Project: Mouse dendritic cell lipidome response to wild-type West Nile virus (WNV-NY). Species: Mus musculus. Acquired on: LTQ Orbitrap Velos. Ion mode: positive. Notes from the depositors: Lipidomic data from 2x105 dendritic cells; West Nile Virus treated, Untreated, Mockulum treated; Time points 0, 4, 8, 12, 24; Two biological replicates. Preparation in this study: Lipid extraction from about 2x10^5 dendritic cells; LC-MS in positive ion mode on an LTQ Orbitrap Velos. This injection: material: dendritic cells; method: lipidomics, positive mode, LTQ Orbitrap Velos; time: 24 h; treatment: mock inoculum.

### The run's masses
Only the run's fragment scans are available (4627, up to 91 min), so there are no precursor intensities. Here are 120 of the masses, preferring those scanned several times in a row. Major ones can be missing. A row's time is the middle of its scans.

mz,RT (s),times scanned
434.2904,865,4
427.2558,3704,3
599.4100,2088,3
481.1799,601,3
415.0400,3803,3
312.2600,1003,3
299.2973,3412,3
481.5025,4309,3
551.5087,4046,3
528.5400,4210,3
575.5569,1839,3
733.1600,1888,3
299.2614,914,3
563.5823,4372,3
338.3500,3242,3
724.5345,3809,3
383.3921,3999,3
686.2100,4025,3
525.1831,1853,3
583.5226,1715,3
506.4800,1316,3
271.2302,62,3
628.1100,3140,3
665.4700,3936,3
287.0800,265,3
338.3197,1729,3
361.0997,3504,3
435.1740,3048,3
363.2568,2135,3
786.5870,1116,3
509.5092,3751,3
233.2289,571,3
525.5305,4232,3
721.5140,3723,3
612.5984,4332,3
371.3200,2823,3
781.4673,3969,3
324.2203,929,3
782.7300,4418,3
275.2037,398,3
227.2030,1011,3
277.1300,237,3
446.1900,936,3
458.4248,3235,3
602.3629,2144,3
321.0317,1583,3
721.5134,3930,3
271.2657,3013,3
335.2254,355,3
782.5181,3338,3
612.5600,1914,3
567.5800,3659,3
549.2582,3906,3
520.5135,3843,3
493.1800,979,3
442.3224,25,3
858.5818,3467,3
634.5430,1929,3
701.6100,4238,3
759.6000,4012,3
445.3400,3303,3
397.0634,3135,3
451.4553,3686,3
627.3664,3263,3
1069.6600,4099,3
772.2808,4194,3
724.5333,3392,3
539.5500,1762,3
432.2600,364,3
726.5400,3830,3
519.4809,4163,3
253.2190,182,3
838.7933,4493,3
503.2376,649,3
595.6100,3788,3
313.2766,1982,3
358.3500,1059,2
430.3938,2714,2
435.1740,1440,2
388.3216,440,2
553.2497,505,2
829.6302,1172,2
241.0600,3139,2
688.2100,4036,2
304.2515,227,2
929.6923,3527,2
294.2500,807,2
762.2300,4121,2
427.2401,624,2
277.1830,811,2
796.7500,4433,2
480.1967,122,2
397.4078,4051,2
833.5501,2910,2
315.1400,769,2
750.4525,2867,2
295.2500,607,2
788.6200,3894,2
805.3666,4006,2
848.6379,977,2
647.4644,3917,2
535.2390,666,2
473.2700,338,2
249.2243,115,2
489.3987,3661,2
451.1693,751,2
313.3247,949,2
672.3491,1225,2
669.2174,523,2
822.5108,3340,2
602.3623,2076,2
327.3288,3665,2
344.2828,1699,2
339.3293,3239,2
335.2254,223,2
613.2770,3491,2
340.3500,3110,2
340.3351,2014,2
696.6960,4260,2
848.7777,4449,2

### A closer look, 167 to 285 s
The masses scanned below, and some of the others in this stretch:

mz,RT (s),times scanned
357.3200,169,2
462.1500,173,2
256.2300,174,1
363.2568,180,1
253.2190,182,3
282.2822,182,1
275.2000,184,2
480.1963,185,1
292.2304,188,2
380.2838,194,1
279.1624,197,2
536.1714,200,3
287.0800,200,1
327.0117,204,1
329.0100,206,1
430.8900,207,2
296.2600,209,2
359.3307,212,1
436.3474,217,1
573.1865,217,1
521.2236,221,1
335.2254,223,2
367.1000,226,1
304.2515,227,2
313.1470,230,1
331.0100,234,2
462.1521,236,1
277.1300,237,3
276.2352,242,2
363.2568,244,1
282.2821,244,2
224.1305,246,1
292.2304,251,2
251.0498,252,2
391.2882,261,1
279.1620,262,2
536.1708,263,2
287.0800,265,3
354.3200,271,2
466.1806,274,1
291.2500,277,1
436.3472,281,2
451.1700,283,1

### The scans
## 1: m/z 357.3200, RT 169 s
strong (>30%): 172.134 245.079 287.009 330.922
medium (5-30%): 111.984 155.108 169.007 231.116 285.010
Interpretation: Low-mass fragments fit 155.108 C9H15O2+.

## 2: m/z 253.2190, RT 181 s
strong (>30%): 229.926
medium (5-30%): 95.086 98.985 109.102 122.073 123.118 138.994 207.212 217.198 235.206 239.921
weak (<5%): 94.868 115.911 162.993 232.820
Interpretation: Low-mass fragments fit 123.118 C9H15+, 109.102 C8H13+, 95.086 C7H11+.

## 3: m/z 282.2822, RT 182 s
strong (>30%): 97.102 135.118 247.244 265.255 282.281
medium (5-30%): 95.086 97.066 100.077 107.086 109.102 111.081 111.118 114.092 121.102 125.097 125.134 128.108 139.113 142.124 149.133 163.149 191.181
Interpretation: A weak lead: FA 18:1 amide, C18H35NO, [M+H]+. (p = 0.52).
Assigned peaks: m/z 95.086 C7H11+; m/z 97.066 C6H9O+; m/z 97.102 C7H13+; m/z 100.077 C5H10NO+; m/z 107.086 C8H11+; m/z 109.102 C8H13+; m/z 111.081 C7H11O+; m/z 111.118 C8H15+; m/z 114.092 C6H12NO+; m/z 121.102 C9H13+; m/z 125.097 C8H13O+; m/z 125.134 C9H17+; m/z 128.108 C7H14NO+; m/z 135.118 C10H15+; m/z 139.113 C9H15O+; m/z 142.124 C8H16NO+; m/z 149.133 C11H17+; m/z 247.244 C18H31+ (loss of H2O + NH3); m/z 265.255 C18H33O+ (loss of NH3); m/z 282.281 precursor

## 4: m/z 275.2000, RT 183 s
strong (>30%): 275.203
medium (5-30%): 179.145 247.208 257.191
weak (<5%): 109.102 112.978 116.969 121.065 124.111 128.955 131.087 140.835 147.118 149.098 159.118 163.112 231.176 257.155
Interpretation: Low-mass fragments fit 159.118 C12H15+, 147.118 C11H15+, 109.102 C8H13+.

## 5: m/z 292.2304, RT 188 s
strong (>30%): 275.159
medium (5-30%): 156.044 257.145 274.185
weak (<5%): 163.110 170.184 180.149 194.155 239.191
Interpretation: Composition C18H30NO2+; not identified further. A better scan would help confirm this. Much of the strong signal is not assigned to this ion.

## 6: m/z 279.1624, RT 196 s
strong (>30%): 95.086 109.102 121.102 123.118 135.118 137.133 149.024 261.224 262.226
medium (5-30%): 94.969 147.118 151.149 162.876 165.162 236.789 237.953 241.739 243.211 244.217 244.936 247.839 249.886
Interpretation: Likely formula C16H22O4 ([M+H]+, ion C16H23O4+). (p = 0.80). Likely class: Benzene and substituted derivatives.
Assigned peaks: m/z 95.086 C7H11+; m/z 109.102 C8H13+; m/z 121.102 C9H13+; m/z 123.118 C9H15+; m/z 135.118 C10H15+; m/z 137.133 C10H17+; m/z 147.118 C11H15+; m/z 149.024 C8H5O3+; m/z 151.149 C11H19+
Possible structures for C16H22O4 [M+H]+ (probability): 0.14 Dibutyl phthalate, CCCCOC(=O)c1ccccc1C(=O)OCCCC; 0.11 Diisobutyl phthalate, CC(C)COC(=O)c1ccccc1C(=O)OCC(C)C; 0.04 MEHP, CCCCC(CC)COC(=O)c1ccccc1C(=O)O; 0.03 Octyl hydrogen phthalate, CCCCCCCCOC(=O)c1ccccc1C(=O)O; 0.68 something else

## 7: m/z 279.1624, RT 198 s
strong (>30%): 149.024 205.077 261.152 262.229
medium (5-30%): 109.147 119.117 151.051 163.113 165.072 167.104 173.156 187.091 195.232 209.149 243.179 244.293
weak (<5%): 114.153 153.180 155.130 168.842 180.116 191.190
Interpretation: Tentative composition C16H23O4+. A better scan would help confirm this. Much of the strong signal is not assigned to this ion.

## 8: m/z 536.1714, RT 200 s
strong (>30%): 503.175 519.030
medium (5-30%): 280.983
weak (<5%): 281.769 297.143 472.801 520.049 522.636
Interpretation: Likely siloxane background ion. A better scan would help confirm this. (p = 0.93)

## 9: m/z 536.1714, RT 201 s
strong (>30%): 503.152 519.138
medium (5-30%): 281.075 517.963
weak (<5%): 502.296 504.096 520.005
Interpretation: Likely siloxane background ion. A better scan would help confirm this. (p = 0.93)

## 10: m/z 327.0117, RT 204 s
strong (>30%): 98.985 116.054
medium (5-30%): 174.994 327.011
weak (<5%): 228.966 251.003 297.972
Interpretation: Tentative composition C9H19Cl3O4P+.

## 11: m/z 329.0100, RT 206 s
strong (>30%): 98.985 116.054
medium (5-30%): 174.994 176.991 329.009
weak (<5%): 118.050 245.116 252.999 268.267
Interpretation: Likely inorganic or metal-containing ion. A better scan would help confirm this. (p = 0.78)

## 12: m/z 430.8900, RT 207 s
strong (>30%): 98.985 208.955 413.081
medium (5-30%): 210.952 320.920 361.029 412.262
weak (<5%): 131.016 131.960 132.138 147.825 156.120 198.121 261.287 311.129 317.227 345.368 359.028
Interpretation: Likely inorganic or metal-containing ion. (p = 0.80)

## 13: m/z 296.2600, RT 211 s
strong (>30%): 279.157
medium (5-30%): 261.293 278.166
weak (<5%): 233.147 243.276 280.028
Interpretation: Tentative composition C18H34NO2+. A better scan would help confirm this. Much of the strong signal is not assigned to this ion.

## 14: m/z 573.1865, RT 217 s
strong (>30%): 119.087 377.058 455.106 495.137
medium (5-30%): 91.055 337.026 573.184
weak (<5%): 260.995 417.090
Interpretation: Low-mass fragments fit 119.087 C9H11+, 91.055 C7H7+.

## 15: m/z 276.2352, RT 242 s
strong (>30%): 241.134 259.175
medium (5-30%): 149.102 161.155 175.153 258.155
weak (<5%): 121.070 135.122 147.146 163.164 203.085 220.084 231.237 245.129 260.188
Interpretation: Composition C18H30NO+; not identified further. A better scan would help confirm this. Much of the strong signal is not assigned to this ion.

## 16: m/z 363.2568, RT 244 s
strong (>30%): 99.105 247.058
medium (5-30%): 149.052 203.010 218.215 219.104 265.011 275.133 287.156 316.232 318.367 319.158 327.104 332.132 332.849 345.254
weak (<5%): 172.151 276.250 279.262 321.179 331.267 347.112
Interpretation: Tentative composition C22H35O4+. A better scan would help confirm this. Much of the strong signal is not assigned to this ion.

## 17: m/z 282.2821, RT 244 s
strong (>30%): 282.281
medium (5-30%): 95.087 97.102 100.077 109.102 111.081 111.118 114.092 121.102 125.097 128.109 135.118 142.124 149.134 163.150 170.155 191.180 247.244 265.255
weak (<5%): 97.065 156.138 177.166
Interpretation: A weak lead: FA 18:1 amide, C18H35NO, [M+H]+. (p = 0.52).
Assigned peaks: m/z 95.087 C7H11+; m/z 97.065 C6H9O+; m/z 97.102 C7H13+; m/z 100.077 C5H10NO+; m/z 109.102 C8H13+; m/z 111.081 C7H11O+; m/z 111.118 C8H15+; m/z 114.092 C6H12NO+; m/z 121.102 C9H13+; m/z 125.097 C8H13O+; m/z 128.109 C7H14NO+; m/z 135.118 C10H15+; m/z 142.124 C8H16NO+; m/z 149.134 C11H17+; m/z 170.155 C10H20NO+; m/z 247.244 C18H31+ (loss of H2O + NH3); m/z 265.255 C18H33O+ (loss of NH3); m/z 282.281 precursor

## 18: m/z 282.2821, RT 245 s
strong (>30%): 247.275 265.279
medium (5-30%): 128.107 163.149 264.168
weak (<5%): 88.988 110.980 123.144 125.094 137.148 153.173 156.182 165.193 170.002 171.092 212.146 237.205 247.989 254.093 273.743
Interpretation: Tentative composition C18H36NO+. (p = 0.87)

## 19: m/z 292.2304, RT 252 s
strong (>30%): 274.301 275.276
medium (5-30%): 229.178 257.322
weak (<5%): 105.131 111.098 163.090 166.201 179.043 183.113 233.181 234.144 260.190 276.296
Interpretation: Composition C18H30NO2+; not identified further. A better scan would help confirm this. Much of the strong signal is not assigned to this ion.

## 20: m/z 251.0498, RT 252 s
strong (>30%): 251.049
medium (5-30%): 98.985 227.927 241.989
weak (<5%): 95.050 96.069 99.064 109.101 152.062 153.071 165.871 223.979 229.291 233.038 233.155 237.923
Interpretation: Likely inorganic or metal-containing ion. (p = 0.80)

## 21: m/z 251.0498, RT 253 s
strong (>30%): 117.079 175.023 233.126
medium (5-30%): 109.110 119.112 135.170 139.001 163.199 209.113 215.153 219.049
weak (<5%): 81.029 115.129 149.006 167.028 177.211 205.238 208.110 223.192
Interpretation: Likely inorganic or metal-containing ion. A better scan would help confirm this. (p = 0.75)

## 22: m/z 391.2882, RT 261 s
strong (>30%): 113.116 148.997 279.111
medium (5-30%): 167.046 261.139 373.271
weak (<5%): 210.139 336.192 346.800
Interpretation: Tentative composition C24H39O4+. This ion alone may not settle the call. Much of the strong signal is not assigned to this ion.

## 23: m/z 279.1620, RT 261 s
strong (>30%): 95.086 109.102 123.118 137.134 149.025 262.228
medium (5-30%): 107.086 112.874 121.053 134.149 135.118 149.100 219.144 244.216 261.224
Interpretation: Likely formula C16H22O4 ([M+H]+, ion C16H23O4+). (p = 0.80). Likely class: Benzene and substituted derivatives.
Assigned peaks: m/z 95.086 C7H11+; m/z 107.086 C8H11+; m/z 109.102 C8H13+; m/z 123.118 C9H15+; m/z 135.118 C10H15+; m/z 137.134 C10H17+; m/z 149.025 C8H5O3+
Possible structures for C16H22O4 [M+H]+ (probability): 0.14 Dibutyl phthalate, CCCCOC(=O)c1ccccc1C(=O)OCCCC; 0.11 Diisobutyl phthalate, CC(C)COC(=O)c1ccccc1C(=O)OCC(C)C; 0.04 MEHP, CCCCC(CC)COC(=O)c1ccccc1C(=O)O; 0.03 Octyl hydrogen phthalate, CCCCCCCCOC(=O)c1ccccc1C(=O)O; 0.68 something else

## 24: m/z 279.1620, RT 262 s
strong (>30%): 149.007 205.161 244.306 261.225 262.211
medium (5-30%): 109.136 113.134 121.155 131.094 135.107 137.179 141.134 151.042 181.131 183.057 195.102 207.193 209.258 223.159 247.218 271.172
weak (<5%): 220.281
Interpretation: Composition C16H23O4+; not identified further. A better scan would help confirm this. Much of the strong signal is not assigned to this ion.

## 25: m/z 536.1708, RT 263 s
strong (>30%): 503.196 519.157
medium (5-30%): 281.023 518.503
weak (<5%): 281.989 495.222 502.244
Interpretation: Likely siloxane background ion. A better scan would help confirm this. (p = 0.93)

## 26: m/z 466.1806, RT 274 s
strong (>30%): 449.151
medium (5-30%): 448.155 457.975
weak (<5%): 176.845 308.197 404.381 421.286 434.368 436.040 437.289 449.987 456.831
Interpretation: Unknown.

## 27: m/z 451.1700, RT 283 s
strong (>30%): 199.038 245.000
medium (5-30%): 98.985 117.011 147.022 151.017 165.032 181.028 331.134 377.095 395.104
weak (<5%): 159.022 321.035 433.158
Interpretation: Tentative composition C19H33O8P2+. (p = 0.51).
Assigned peaks: m/z 98.985 H4O4P+; m/z 147.022 C5H8O3P+; m/z 151.017 C4H8O4P+; m/z 165.032 C5H10O4P+; m/z 181.028 C5H10O5P+; m/z 245.000 C5H11O7P2+; m/z 377.095 C15H23O7P2+ (loss of C4H10O)

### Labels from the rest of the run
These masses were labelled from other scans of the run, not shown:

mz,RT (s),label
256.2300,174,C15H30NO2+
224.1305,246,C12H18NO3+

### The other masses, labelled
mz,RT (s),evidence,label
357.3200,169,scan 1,no label
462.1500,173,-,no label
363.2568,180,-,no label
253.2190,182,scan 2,no label
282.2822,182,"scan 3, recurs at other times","tentatively FA 18:1 amide, C18H35NO [M+H]+, usually a lab contaminant (perhaps background, or a peak's tail)"
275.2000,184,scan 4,no label
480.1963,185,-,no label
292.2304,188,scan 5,probably C18H30NO2+ (the spectrum may be mixed)
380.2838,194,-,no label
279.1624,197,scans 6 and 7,probably C16H22O4 [M+H]+
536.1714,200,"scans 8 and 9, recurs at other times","probably a siloxane background ion (perhaps background, or a peak's tail)"
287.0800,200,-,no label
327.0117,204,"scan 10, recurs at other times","tentatively C9H19Cl3O4P+ (perhaps background, or a peak's tail)"
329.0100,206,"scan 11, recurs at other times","probably an inorganic or metal-containing ion (perhaps background, or a peak's tail)"
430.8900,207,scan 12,probably an inorganic or metal-containing ion
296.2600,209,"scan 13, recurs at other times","tentatively C18H34NO2+ (the spectrum may be mixed) (perhaps background, or a peak's tail)"
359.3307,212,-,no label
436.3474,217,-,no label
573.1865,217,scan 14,no label
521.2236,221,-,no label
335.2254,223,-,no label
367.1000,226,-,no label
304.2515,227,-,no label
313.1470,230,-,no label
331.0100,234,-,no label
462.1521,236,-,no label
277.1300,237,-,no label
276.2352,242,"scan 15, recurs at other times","probably C18H30NO+ (the spectrum may be mixed) (perhaps background, or a peak's tail)"
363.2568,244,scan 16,tentatively C22H35O4+ (the spectrum may be mixed)
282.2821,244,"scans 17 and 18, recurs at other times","tentatively FA 18:1 amide, C18H35NO [M+H]+, usually a lab contaminant (perhaps background, or a peak's tail)"
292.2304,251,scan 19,probably C18H30NO2+ (the spectrum may be mixed)
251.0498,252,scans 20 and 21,probably an inorganic or metal-containing ion
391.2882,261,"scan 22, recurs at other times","tentatively C24H39O4+ (the spectrum may be mixed) (perhaps background, or a peak's tail)"
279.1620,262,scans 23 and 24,probably C16H22O4 [M+H]+
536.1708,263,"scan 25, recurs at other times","probably a siloxane background ion (perhaps background, or a peak's tail)"
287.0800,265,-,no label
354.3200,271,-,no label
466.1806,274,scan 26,no label
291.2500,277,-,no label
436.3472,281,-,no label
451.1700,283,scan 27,tentatively C19H33O8P2+